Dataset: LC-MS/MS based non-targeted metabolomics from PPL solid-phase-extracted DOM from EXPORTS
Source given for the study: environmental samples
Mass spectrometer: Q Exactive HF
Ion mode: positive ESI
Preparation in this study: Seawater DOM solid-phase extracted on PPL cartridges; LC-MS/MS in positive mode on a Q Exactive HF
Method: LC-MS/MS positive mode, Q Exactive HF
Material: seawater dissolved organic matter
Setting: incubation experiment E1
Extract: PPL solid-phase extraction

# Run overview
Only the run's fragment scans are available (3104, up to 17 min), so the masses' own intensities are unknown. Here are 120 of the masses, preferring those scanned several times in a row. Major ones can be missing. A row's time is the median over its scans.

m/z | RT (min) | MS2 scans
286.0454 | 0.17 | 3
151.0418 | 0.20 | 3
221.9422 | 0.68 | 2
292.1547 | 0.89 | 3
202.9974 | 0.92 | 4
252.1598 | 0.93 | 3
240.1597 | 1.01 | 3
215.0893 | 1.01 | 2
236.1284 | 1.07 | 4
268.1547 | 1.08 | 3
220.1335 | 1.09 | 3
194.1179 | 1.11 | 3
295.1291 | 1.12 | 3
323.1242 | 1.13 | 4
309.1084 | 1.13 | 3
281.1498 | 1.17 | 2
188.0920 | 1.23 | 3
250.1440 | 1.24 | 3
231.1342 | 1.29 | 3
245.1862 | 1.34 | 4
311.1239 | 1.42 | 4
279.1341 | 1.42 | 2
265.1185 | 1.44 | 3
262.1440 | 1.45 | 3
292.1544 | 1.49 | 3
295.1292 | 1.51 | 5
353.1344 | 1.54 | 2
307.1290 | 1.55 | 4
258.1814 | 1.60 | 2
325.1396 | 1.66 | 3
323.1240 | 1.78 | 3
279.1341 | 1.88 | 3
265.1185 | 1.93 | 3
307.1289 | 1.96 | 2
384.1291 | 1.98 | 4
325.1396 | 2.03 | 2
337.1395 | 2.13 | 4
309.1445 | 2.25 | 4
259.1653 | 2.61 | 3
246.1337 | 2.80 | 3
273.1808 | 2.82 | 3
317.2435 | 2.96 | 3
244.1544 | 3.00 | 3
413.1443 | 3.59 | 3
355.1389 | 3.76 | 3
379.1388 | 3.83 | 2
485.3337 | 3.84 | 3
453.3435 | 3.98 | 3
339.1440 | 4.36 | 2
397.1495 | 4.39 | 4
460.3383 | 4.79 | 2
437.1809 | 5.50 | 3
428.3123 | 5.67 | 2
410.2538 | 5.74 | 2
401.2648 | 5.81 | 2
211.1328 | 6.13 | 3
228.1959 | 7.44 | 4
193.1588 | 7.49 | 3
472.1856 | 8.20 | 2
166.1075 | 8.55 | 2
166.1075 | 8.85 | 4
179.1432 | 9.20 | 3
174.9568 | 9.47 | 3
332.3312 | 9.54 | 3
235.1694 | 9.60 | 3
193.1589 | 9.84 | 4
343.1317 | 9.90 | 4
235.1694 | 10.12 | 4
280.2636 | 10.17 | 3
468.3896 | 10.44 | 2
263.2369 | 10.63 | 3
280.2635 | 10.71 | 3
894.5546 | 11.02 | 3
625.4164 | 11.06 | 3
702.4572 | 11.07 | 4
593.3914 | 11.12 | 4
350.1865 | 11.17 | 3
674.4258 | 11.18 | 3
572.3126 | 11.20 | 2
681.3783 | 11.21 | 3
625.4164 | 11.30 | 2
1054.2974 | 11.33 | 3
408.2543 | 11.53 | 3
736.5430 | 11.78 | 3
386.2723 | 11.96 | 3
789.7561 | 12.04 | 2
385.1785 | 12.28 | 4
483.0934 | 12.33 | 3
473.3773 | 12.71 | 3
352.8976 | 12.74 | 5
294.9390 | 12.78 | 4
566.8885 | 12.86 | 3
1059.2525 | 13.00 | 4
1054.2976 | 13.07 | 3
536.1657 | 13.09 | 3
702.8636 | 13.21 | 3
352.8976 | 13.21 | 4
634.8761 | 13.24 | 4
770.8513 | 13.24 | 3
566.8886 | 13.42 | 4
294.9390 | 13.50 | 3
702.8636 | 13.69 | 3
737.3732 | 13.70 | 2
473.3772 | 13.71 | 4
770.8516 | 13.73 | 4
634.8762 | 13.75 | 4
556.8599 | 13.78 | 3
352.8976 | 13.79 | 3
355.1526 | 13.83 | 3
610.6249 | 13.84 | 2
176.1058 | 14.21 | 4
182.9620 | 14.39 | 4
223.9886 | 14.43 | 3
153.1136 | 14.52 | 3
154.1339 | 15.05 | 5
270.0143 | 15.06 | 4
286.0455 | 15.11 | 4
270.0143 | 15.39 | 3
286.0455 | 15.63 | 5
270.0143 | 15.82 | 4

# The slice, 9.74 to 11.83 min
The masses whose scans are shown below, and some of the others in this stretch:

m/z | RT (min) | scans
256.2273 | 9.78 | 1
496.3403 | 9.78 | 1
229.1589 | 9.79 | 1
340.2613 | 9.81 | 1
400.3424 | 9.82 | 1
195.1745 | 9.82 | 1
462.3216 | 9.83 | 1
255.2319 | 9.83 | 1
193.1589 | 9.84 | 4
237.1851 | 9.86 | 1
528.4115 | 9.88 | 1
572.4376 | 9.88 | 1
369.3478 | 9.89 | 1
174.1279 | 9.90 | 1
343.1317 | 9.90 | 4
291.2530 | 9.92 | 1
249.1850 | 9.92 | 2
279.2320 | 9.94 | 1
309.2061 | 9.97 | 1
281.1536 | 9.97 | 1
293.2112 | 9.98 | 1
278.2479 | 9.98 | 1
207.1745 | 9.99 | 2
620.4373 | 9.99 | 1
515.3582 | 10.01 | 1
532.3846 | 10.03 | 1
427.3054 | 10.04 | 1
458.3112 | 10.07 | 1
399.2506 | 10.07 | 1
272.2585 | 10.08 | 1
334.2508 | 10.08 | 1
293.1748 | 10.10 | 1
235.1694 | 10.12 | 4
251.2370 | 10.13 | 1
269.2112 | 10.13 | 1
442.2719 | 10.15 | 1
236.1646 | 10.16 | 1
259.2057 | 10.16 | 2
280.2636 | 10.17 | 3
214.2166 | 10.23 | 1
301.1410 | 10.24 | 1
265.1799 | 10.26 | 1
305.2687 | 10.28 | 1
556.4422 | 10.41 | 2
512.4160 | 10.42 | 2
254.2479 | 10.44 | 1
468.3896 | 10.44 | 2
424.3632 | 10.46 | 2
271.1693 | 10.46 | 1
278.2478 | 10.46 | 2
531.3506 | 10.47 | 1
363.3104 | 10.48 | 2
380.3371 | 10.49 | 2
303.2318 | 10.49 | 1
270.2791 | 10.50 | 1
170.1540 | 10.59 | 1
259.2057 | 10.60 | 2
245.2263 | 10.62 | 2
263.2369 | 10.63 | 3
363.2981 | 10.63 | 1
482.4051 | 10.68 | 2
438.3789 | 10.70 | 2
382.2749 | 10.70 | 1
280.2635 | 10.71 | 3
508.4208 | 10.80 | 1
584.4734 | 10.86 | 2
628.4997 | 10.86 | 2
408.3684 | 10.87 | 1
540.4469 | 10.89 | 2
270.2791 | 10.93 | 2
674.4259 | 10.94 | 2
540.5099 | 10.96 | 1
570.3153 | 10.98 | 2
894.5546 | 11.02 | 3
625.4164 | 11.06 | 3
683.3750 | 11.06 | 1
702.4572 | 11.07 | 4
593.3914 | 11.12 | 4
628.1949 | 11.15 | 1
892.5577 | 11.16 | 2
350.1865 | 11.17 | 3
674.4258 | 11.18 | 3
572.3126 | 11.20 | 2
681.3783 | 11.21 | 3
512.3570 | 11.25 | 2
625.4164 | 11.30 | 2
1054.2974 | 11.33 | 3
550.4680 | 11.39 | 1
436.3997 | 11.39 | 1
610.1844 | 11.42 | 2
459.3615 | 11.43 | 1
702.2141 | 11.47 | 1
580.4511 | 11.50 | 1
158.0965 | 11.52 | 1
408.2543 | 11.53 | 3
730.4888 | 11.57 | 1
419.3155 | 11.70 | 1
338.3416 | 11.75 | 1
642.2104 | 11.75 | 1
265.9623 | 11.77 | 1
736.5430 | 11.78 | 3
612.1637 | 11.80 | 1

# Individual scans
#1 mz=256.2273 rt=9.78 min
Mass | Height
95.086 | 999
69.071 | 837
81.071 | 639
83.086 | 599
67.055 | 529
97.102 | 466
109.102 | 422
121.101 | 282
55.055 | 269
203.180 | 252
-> The ion is C15H30NO2+. Confidence 1.00.
Assigned peaks: 55.055 = C4H7+; 67.055 = C5H7+ loss of C10H23NO2; 69.071 = C5H9+ loss of C10H21NO2; 81.071 = C6H9+ loss of C9H21NO2; 83.086 = C6H11+ loss of C9H19NO2; 95.086 = C7H11+ loss of C8H19NO2; 97.102 = C7H13+ loss of C8H17NO2; 109.102 = C8H13+ loss of C7H17NO2; 121.101 = C9H13+; 203.180 = C15H23+ loss of 2 H2O + NH3

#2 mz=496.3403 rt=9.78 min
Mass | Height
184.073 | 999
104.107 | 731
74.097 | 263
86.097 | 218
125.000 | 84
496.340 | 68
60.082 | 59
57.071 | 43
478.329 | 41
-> [M+H]+ of LPC 16:0, C24H50NO7P (rule-based lipid annotation).
Assigned peaks: 57.071 = C4H9+; 60.082 = C3H10N+; 74.097 = C4H12N+; 86.097 = C5H12N+; 104.107 = C5H14NO+; 125.000 = C2H6O4P+; 184.073 = C5H15NO4P+; 496.340 = precursor

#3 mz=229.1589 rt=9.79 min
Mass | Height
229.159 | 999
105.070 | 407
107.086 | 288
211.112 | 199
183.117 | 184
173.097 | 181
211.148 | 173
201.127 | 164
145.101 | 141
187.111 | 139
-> The ion is C16H21O+. Confidence 1.00.
Assigned peaks: 105.070 = C8H9+ loss of C8H12O; 107.086 = C8H11+ loss of C8H10O; 145.101 = C11H13+ loss of C5H8O; 173.097 = C12H13O+ loss of C4H8; 183.117 = C14H15+ loss of C2H6O; 187.111 = C13H15O+ loss of C3H6; 211.148 = C16H19+ loss of H2O; 229.159 = precursor

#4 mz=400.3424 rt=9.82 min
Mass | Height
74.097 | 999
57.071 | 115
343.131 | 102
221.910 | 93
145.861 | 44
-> The ion is C23H46NO4+. Confidence 0.97.
Assigned peaks: 57.071 = C4H9+; 74.097 = C4H12N+

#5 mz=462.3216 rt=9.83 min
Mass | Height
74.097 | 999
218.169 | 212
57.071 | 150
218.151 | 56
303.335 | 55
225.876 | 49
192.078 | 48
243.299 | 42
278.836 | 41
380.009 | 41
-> Ion formula probably C27H44NO5+. Confidence 0.76.
Assigned peaks: 57.071 = C4H9+; 74.097 = C4H12N+

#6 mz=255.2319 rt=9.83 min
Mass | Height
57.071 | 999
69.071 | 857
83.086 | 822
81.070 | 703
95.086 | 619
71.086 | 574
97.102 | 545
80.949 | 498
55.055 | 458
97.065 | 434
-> The ion is C16H31O2+. Confidence 1.00. Class: Fatty Acyls.
Assigned peaks: 55.055 = C4H7+; 57.071 = C4H9+ loss of C12H22O2; 69.071 = C5H9+ loss of C11H22O2; 71.086 = C5H11+ loss of C11H20O2; 81.070 = C6H9+ loss of C10H22O2; 83.086 = C6H11+ loss of C10H20O2; 95.086 = C7H11+ loss of C9H20O2; 97.065 = C6H9O+ loss of C10H22O; 97.102 = C7H13+ loss of C9H18O2

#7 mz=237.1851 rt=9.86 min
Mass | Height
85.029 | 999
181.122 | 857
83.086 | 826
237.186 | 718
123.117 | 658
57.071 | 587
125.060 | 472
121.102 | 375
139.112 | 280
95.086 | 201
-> Likely formula C15H24O2 ([M+H]+, ion C15H25O2+). Confidence 0.77.
Assigned peaks: 57.071 = C4H9+ loss of C11H16O2; 83.086 = C6H11+ loss of C9H14O2; 85.029 = C4H5O2+ loss of C11H20; 95.086 = C7H11+ loss of C8H14O2; 121.102 = C9H13+ loss of C6H12O2; 123.117 = C9H15+ loss of C6H10O2; 125.060 = C7H9O2+ loss of C8H16; 139.112 = C9H15O+ loss of C6H10O; 181.122 = C11H17O2+ loss of C4H8; 237.186 = precursor

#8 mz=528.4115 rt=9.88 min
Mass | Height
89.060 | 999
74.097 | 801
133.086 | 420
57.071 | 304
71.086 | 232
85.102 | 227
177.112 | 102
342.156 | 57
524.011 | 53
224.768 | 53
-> The ion is C26H58NO9+. Confidence 0.96. Class: Organooxygen compounds.
Assigned peaks: 57.071 = C4H9+; 71.086 = C5H11+; 85.102 = C6H13+; 89.060 = C4H9O2+; 133.086 = C6H13O3+; 177.112 = C8H17O4+

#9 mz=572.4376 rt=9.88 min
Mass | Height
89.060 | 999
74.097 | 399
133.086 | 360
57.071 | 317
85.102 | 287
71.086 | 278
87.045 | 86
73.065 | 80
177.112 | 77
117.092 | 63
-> The ion is C28H62NO10+. Confidence 1.00. Class: Organooxygen compounds.
Assigned peaks: 57.071 = C4H9+; 71.086 = C5H11+; 73.065 = C4H9O+; 85.102 = C6H13+; 87.045 = C4H7O2+; 89.060 = C4H9O2+; 117.092 = C6H13O2+; 133.086 = C6H13O3+; 177.112 = C8H17O4+

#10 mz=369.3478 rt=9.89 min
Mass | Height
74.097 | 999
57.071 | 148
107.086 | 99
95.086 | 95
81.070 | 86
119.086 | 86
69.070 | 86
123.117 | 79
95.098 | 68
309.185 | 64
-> The ion is C22H45N2O2+. Confidence 0.96.
Assigned peaks: 57.071 = C4H9+; 69.070 = C5H9+; 74.097 = C4H12N+; 81.070 = C6H9+; 95.086 = C7H11+; 107.086 = C8H11+; 119.086 = C9H11+; 123.117 = C9H15+

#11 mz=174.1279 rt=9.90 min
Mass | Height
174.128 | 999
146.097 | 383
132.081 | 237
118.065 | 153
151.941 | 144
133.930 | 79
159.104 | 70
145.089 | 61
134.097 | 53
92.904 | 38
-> The ion is C12H16N+. Confidence 1.00.
Candidates for C12H15N [M+H]+, with the chance of each: 2,2,4-Trimethyl-1,2-dihydroquinoline, CC1=CC(C)(C)Nc2ccccc21 (0.27); 4,4-dimethyl-2-methylidene-1,3-dihydroquinoline, C=C1CC(C)(C)c2ccccc2N1 (0.17); other (0.56)
Assigned peaks: 118.065 = C8H8N+ loss of C4H8; 132.081 = C9H10N+ loss of C3H6; 134.097 = C9H12N+ loss of C3H4; 145.089 = C10H11N+•; 146.097 = C10H12N+ loss of C2H4; 159.104 = C11H13N+•; 174.128 = precursor

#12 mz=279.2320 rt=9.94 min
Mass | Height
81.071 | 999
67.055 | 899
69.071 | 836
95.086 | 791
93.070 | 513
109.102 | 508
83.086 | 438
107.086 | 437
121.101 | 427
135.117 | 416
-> The ion is C18H31O2+. Confidence 1.00. Class: Fatty Acyls.
Assigned peaks: 67.055 = C5H7+; 69.071 = C5H9+; 81.071 = C6H9+ loss of C12H22O2; 83.086 = C6H11+ loss of C12H20O2; 93.070 = C7H9+ loss of C11H22O2; 95.086 = C7H11+ loss of C11H20O2; 107.086 = C8H11+ loss of C10H20O2; 109.102 = C8H13+ loss of C10H18O2; 121.101 = C9H13+ loss of C9H18O2; 135.117 = C10H15+ loss of C8H16O2

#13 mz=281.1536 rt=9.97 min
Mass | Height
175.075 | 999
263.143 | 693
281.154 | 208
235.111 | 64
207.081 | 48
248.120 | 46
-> Likely formula C19H20O2 ([M+H]+, ion C19H21O2+). Confidence 0.83.
Assigned peaks: 175.075 = C11H11O2+ loss of C8H10; 207.081 = C15H11O+ loss of C4H10O; 263.143 = C19H19O+ loss of H2O; 281.154 = precursor

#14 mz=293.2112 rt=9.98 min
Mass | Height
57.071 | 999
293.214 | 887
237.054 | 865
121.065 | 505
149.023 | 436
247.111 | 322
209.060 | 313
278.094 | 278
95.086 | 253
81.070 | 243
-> The ion is C18H29O3+.

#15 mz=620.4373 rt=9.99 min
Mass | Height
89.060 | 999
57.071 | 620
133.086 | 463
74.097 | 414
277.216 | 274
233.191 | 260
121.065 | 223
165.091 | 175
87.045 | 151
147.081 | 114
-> The ion is C32H62NO10+. Confidence 1.00.
Assigned peaks: 57.071 = C4H9+; 87.045 = C4H7O2+; 89.060 = C4H9O2+; 121.065 = C8H9O+; 133.086 = C6H13O3+; 147.081 = C10H11O+; 165.091 = C10H13O2+; 233.191 = C16H25O+; 277.216 = C18H29O2+

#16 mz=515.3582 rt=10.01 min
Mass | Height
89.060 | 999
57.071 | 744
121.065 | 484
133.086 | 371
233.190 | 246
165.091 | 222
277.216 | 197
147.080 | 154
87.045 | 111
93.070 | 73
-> [M+H]+ of C28H50O8, probably CC(C)(C)CC(C)(C)c1ccc(OCCOCCOCCOCCOCCOCCOCCO)cc1. Confidence 0.72.
Candidates for C28H50O8 [M+H]+, with the chance of each: CC(C)(C)CC(C)(C)c1ccc(OCCOCCOCCOCCOCCOCCOCCO)cc1 (0.72); other (0.28)
Assigned peaks: 57.071 = C4H9+ from *C(C)(C)C; 87.045 = C4H7O2+; 93.070 = C7H9+; 121.065 = C8H9O+; 147.080 = C10H11O+; 165.091 = C10H13O2+; 233.190 = C16H25O+ from *CCOc1ccc(C(C)(C)CC(C)(C)C)cc1; 277.216 = C18H29O2+ from *CCOCCOc1ccc(C(C)(C)CC(C)(C)C)cc1

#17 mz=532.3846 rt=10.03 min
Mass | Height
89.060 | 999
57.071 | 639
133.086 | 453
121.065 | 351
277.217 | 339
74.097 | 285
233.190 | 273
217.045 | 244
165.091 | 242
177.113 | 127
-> Comes out with scan 16, and the two masses fit one molecule, C28H50O8, as [M+H]+ there and [M+NH4]+ here. So this ion is probably C28H54NO8+.
Assigned peaks: 57.071 = C4H9+; 121.065 = C8H9O+; 165.091 = C10H13O2+; 233.190 = C16H25O+; 277.217 = C18H29O2+

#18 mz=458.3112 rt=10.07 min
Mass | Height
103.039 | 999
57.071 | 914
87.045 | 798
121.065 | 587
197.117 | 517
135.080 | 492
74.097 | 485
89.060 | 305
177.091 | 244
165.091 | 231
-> Ion formula probably C24H44NO7+. Confidence 0.78.
Assigned peaks: 57.071 = C4H9+; 87.045 = C4H7O2+; 103.039 = C4H7O3+; 121.065 = C8H9O+; 135.080 = C9H11O+; 165.091 = C10H13O2+; 177.091 = C11H13O2+; 197.117 = C11H17O3+

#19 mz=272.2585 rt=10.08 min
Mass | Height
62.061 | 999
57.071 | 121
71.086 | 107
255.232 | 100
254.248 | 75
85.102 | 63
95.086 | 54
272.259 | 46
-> [M+H]+ of Myristoyl Ethanolamide (C16H33NO2); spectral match. CCCCCCCCCCCCCC(=O)NCCO Chain, branch and double-bond positions are not determined.
Assigned peaks: 57.071 = C4H9+; 62.061 = C2H8NO+; 71.086 = C5H11+; 85.102 = C6H13+ loss of C10H21NO2; 95.086 = C7H11+; 254.248 = C16H32NO+ loss of H2O; 272.259 = precursor

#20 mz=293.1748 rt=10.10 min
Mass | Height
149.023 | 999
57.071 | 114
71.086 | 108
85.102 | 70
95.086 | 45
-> Likely formula C17H24O4 ([M+H]+, ion C17H25O4+). Confidence 0.97.
Candidates for C17H24O4 [M+H]+, with the chance of each: monoisononyl phthalate, CC(C)CCCCCCOC(=O)c1ccccc1C(=O)O (0.10); other (0.90)
Assigned peaks: 57.071 = C4H9+; 71.086 = C5H11+; 85.102 = C6H13+; 95.086 = C7H11+ loss of C10H14O4; 149.023 = C8H5O3+ loss of C9H20O

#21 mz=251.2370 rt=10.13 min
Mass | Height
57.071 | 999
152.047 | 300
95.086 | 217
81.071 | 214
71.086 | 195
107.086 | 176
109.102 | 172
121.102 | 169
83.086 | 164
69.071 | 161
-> Ion formula probably C17H31O+. Confidence 0.77.
Assigned peaks: 57.071 = C4H9+ loss of C13H22O; 69.071 = C5H9+ loss of C12H22O; 71.086 = C5H11+ loss of C12H20O; 81.071 = C6H9+ loss of C11H22O; 83.086 = C6H11+ loss of C11H20O; 95.086 = C7H11+ loss of C10H20O; 107.086 = C8H11+ loss of C9H20O; 109.102 = C8H13+ loss of C9H18O; 121.102 = C9H13+ loss of C8H18O

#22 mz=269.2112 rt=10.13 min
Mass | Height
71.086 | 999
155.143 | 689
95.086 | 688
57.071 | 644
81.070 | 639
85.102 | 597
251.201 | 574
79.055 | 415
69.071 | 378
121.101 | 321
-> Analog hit: 8-hydroxy-8-(3-octyloxiran-2-yl)octanoic acid | CCCCCCCCC1OC1C(O)CCCCCCC(=O)O | [M+H-H2O]+ | delta -28.0313 | -C2H4. Ion formula C16H29O3+. Treat the relationship as a lead only.
Assigned peaks: 57.071 = C4H9+; 69.071 = C5H9+; 71.086 = C5H11+ loss of C11H18O3; 79.055 = C6H7+ loss of C10H22O3; 81.070 = C6H9+ loss of C10H20O3; 85.102 = C6H13+ loss of C10H16O3; 95.086 = C7H11+ loss of C9H18O3; 121.101 = C9H13+ loss of C7H16O3; 155.143 = C10H19O+ loss of C6H10O2; 251.201 = C16H27O2+ loss of H2O

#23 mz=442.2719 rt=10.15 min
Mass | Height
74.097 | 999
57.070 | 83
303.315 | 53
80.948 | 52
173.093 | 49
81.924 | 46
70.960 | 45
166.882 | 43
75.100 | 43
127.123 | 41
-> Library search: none. Tentative formulas, best first: C23H41NO5P+ 0.35. Fragments with one fitting formula: 74.097 C4H12N+, 57.070 C4H9+.

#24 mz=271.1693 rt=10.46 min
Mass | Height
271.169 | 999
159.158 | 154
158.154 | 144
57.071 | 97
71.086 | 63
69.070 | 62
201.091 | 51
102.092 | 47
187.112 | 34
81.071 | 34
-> Ion formula probably C18H23O2+. Confidence 0.60.
Assigned peaks: 57.071 = C4H9+; 69.070 = C5H9+; 71.086 = C5H11+; 81.071 = C6H9+ loss of C12H14O2; 187.112 = C13H15O+ loss of C5H8O; 201.091 = C13H13O2+ loss of C5H10; 271.169 = precursor

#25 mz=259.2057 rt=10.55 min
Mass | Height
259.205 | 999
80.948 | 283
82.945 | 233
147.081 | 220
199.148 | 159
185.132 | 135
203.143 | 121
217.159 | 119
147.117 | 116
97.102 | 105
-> The ion is C18H27O+. Confidence 0.99.
Assigned peaks: 97.102 = C7H13+ loss of C11H14O; 147.081 = C10H11O+ loss of C8H16; 147.117 = C11H15+ loss of C7H12O; 185.132 = C14H17+ loss of C4H10O; 199.148 = C15H19+ loss of C3H8O; 203.143 = C14H19O+ loss of C4H8; 217.159 = C15H21O+ loss of C3H6; 259.205 = precursor

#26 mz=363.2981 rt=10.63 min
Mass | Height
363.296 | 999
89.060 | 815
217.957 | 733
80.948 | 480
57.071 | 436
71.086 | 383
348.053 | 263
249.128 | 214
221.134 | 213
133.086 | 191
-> Ion formula probably C20H40N2NaO2+. Another ion of the same compound would help confirm this.

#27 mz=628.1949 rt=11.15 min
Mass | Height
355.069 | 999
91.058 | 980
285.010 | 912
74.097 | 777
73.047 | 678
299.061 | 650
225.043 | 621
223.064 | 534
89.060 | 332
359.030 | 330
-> Reads as siloxane background ion. Confidence 0.95.

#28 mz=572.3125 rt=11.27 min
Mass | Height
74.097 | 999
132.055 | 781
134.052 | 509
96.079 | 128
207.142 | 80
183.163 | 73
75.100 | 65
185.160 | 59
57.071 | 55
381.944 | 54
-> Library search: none. Formula: undetermined. Fragments with one fitting formula: 74.097 C4H12N+, 57.071 C4H9+.

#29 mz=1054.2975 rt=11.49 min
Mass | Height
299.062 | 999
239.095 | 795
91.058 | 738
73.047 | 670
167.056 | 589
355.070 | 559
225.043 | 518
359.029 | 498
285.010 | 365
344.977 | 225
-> Reads as siloxane background ion. Confidence 0.95.

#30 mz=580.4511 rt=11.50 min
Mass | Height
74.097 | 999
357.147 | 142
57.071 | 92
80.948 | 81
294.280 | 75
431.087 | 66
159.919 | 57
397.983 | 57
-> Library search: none. Tentative formulas, best first: C41H58NO+ 0.28. Fragments with one fitting formula: 74.097 C4H12N+.

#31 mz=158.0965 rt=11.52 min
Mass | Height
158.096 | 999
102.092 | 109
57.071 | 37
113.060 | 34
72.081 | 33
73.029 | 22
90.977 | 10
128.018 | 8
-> The ion is C11H12N+. May be an in-source fragment.

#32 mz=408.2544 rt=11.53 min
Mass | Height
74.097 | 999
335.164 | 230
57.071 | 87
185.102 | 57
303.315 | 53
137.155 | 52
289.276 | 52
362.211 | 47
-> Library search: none. Tentative formulas, best first: C26H34NO3+ 0.30. Fragments with one fitting formula: 74.097 C4H12N+.

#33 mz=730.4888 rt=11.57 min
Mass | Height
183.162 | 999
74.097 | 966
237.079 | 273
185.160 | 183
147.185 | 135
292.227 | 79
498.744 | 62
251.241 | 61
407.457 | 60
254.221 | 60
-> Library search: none. Tentative formulas, best first: C42H68NO9+ 0.58. If right, neutral C42H67NO9, [M+H]+. Under C42H68NO9+: assigned ions: 292.227 C18H30NO2+, 74.097 C4H12N+.

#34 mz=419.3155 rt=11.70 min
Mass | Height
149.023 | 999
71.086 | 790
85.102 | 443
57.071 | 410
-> Likely formula C26H42O4 ([M+H]+, ion C26H43O4+). Confidence 0.98. Class: Benzene and substituted derivatives.
Assigned peaks: 57.071 = C4H9+; 71.086 = C5H11+; 85.102 = C6H13+; 149.023 = C8H5O3+

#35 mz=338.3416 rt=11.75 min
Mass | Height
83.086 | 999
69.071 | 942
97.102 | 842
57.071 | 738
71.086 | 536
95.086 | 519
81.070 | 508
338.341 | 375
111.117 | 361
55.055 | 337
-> Likely formula C22H43NO ([M+H]+, ion C22H44NO+). Confidence 0.94.
Assigned peaks: 55.055 = C4H7+; 57.071 = C4H9+; 69.071 = C5H9+; 71.086 = C5H11+; 81.070 = C6H9+; 83.086 = C6H11+; 95.086 = C7H11+; 97.102 = C7H13+; 111.117 = C8H15+; 338.341 = precursor

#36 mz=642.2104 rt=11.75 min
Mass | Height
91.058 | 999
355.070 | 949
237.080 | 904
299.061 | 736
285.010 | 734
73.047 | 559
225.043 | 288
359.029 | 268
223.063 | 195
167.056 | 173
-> Reads as siloxane background ion. Confidence 0.95.

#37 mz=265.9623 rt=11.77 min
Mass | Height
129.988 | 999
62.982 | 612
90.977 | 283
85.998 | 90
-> Reads as inorganic or metal-containing ion. Confidence 0.80.

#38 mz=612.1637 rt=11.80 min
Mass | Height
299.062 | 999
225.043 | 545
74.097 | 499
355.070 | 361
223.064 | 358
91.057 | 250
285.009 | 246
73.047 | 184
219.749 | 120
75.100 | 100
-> Reads as siloxane background ion. Confidence 0.95.

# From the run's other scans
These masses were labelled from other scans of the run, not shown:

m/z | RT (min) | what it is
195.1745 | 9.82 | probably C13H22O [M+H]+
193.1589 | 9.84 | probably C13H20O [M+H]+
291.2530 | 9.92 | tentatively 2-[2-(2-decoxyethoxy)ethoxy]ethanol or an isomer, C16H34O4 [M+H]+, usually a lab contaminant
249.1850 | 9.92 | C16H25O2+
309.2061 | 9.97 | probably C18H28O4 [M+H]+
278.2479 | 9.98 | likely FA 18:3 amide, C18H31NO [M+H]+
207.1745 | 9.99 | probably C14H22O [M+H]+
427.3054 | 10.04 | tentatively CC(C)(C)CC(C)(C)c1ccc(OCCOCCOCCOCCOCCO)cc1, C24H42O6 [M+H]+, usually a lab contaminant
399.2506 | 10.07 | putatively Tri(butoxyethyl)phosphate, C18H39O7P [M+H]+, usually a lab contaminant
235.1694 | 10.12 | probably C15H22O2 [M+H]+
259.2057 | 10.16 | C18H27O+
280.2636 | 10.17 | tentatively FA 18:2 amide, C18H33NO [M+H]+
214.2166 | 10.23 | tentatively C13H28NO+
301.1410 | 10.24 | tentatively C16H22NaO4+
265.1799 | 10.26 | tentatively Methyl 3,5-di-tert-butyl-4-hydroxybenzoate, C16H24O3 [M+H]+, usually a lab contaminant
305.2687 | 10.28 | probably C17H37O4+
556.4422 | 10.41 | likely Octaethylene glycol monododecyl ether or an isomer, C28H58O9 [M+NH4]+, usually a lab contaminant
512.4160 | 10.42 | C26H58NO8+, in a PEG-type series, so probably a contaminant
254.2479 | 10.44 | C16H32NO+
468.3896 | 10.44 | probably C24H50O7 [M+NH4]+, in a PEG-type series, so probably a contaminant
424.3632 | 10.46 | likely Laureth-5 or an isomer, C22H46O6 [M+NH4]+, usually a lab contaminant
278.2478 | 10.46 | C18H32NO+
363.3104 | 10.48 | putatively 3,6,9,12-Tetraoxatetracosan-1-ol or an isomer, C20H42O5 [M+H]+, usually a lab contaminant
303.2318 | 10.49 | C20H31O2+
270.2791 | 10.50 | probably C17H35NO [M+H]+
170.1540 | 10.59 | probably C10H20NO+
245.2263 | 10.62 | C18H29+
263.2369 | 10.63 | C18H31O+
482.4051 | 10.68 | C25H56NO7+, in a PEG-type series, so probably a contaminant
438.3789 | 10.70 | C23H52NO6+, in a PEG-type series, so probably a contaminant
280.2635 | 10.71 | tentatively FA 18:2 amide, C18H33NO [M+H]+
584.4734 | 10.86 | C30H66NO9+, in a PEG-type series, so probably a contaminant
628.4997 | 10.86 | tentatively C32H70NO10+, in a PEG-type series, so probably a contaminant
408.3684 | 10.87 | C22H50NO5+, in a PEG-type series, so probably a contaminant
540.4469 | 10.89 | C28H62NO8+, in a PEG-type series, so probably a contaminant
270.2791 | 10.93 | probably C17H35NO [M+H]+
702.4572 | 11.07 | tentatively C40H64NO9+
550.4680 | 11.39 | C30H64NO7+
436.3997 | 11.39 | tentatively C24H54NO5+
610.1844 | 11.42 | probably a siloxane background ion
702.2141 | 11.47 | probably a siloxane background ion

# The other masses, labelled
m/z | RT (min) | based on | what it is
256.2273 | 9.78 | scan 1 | C15H30NO2+
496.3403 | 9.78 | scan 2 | LPC 16:0, C24H50NO7P [M+H]+
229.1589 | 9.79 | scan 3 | C16H21O+
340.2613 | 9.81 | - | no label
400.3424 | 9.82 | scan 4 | C23H46NO4+
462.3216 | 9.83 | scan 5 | tentatively C27H44NO5+
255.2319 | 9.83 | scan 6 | C16H31O2+
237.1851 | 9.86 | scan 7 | probably C15H24O2 [M+H]+
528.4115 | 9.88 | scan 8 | C26H58NO9+
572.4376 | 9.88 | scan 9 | C28H62NO10+
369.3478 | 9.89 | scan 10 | C22H45N2O2+
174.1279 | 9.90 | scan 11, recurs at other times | C12H16N+ (perhaps background, or a peak's tail)
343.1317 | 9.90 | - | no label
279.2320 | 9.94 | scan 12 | C18H31O2+
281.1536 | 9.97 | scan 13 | probably C19H20O2 [M+H]+
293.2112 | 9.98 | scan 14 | probably C18H29O3+
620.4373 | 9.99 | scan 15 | C32H62NO10+
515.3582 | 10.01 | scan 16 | likely CC(C)(C)CC(C)(C)c1ccc(OCCOCCOCCOCCOCCOCCOCCO)cc1, C28H50O8 [M+H]+, usually a lab contaminant
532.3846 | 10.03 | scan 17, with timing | probably [M+NH4]+ of the molecule that gives 515.3582 (C28H50O8), usually a lab contaminant
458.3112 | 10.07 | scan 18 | tentatively C24H44NO7+
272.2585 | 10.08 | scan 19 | putatively Myristoyl Ethanolamide or an isomer, C16H33NO2 [M+H]+
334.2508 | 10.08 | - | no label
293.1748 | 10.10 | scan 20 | probably C17H24O4 [M+H]+
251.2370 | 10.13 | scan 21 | tentatively C17H31O+
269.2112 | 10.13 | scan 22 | C16H29O3+
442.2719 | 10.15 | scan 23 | no label
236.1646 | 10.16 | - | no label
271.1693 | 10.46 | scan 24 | tentatively C18H23O2+
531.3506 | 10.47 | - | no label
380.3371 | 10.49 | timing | probably [M+NH4]+ of the molecule that gives 363.3104 (putatively 3,6,9,12-Tetraoxatetracosan-1-ol or an isomer), usually a lab contaminant
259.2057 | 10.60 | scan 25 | C18H27O+
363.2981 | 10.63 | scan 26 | tentatively C20H40N2NaO2+
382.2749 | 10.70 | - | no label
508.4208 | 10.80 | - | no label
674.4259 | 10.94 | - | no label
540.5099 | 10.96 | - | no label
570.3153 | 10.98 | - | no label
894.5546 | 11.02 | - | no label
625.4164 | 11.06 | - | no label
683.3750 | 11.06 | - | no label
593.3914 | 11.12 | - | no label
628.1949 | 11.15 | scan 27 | probably a siloxane background ion
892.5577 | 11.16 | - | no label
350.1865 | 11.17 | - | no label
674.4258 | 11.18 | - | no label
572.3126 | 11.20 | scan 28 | no label
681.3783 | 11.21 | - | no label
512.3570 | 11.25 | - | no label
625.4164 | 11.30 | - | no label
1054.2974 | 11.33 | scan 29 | probably a siloxane background ion
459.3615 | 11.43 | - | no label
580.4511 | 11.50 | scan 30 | no label
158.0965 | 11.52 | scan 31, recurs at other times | probably C11H12N+ (perhaps background, or a peak's tail)
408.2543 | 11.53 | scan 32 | no label
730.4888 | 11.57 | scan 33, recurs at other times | no label (perhaps background, or a peak's tail)
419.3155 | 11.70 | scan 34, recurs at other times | probably C26H42O4 [M+H]+ (perhaps background, or a peak's tail)
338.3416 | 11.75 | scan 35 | probably C22H43NO [M+H]+
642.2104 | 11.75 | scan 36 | probably a siloxane background ion
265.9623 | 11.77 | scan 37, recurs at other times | probably an inorganic or metal-containing ion (perhaps background, or a peak's tail)
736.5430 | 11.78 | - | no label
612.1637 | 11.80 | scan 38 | probably a siloxane background ion

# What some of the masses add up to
- At 10.01 min, 2 masses probably come from one molecule, likely CC(C)(C)CC(C)(C)c1ccc(OCCOCCOCCOCCOCCOCCOCCO)cc1 (C28H50O8), usually a lab contaminant: 515.3582 [M+H]+ and 532.3846 [M+NH4]+.
- At 10.48 min, 2 masses probably come from one molecule, putatively 3,6,9,12-Tetraoxatetracosan-1-ol or an isomer (C20H42O5), usually a lab contaminant: 363.3104 [M+H]+ and 380.3371 [M+NH4]+.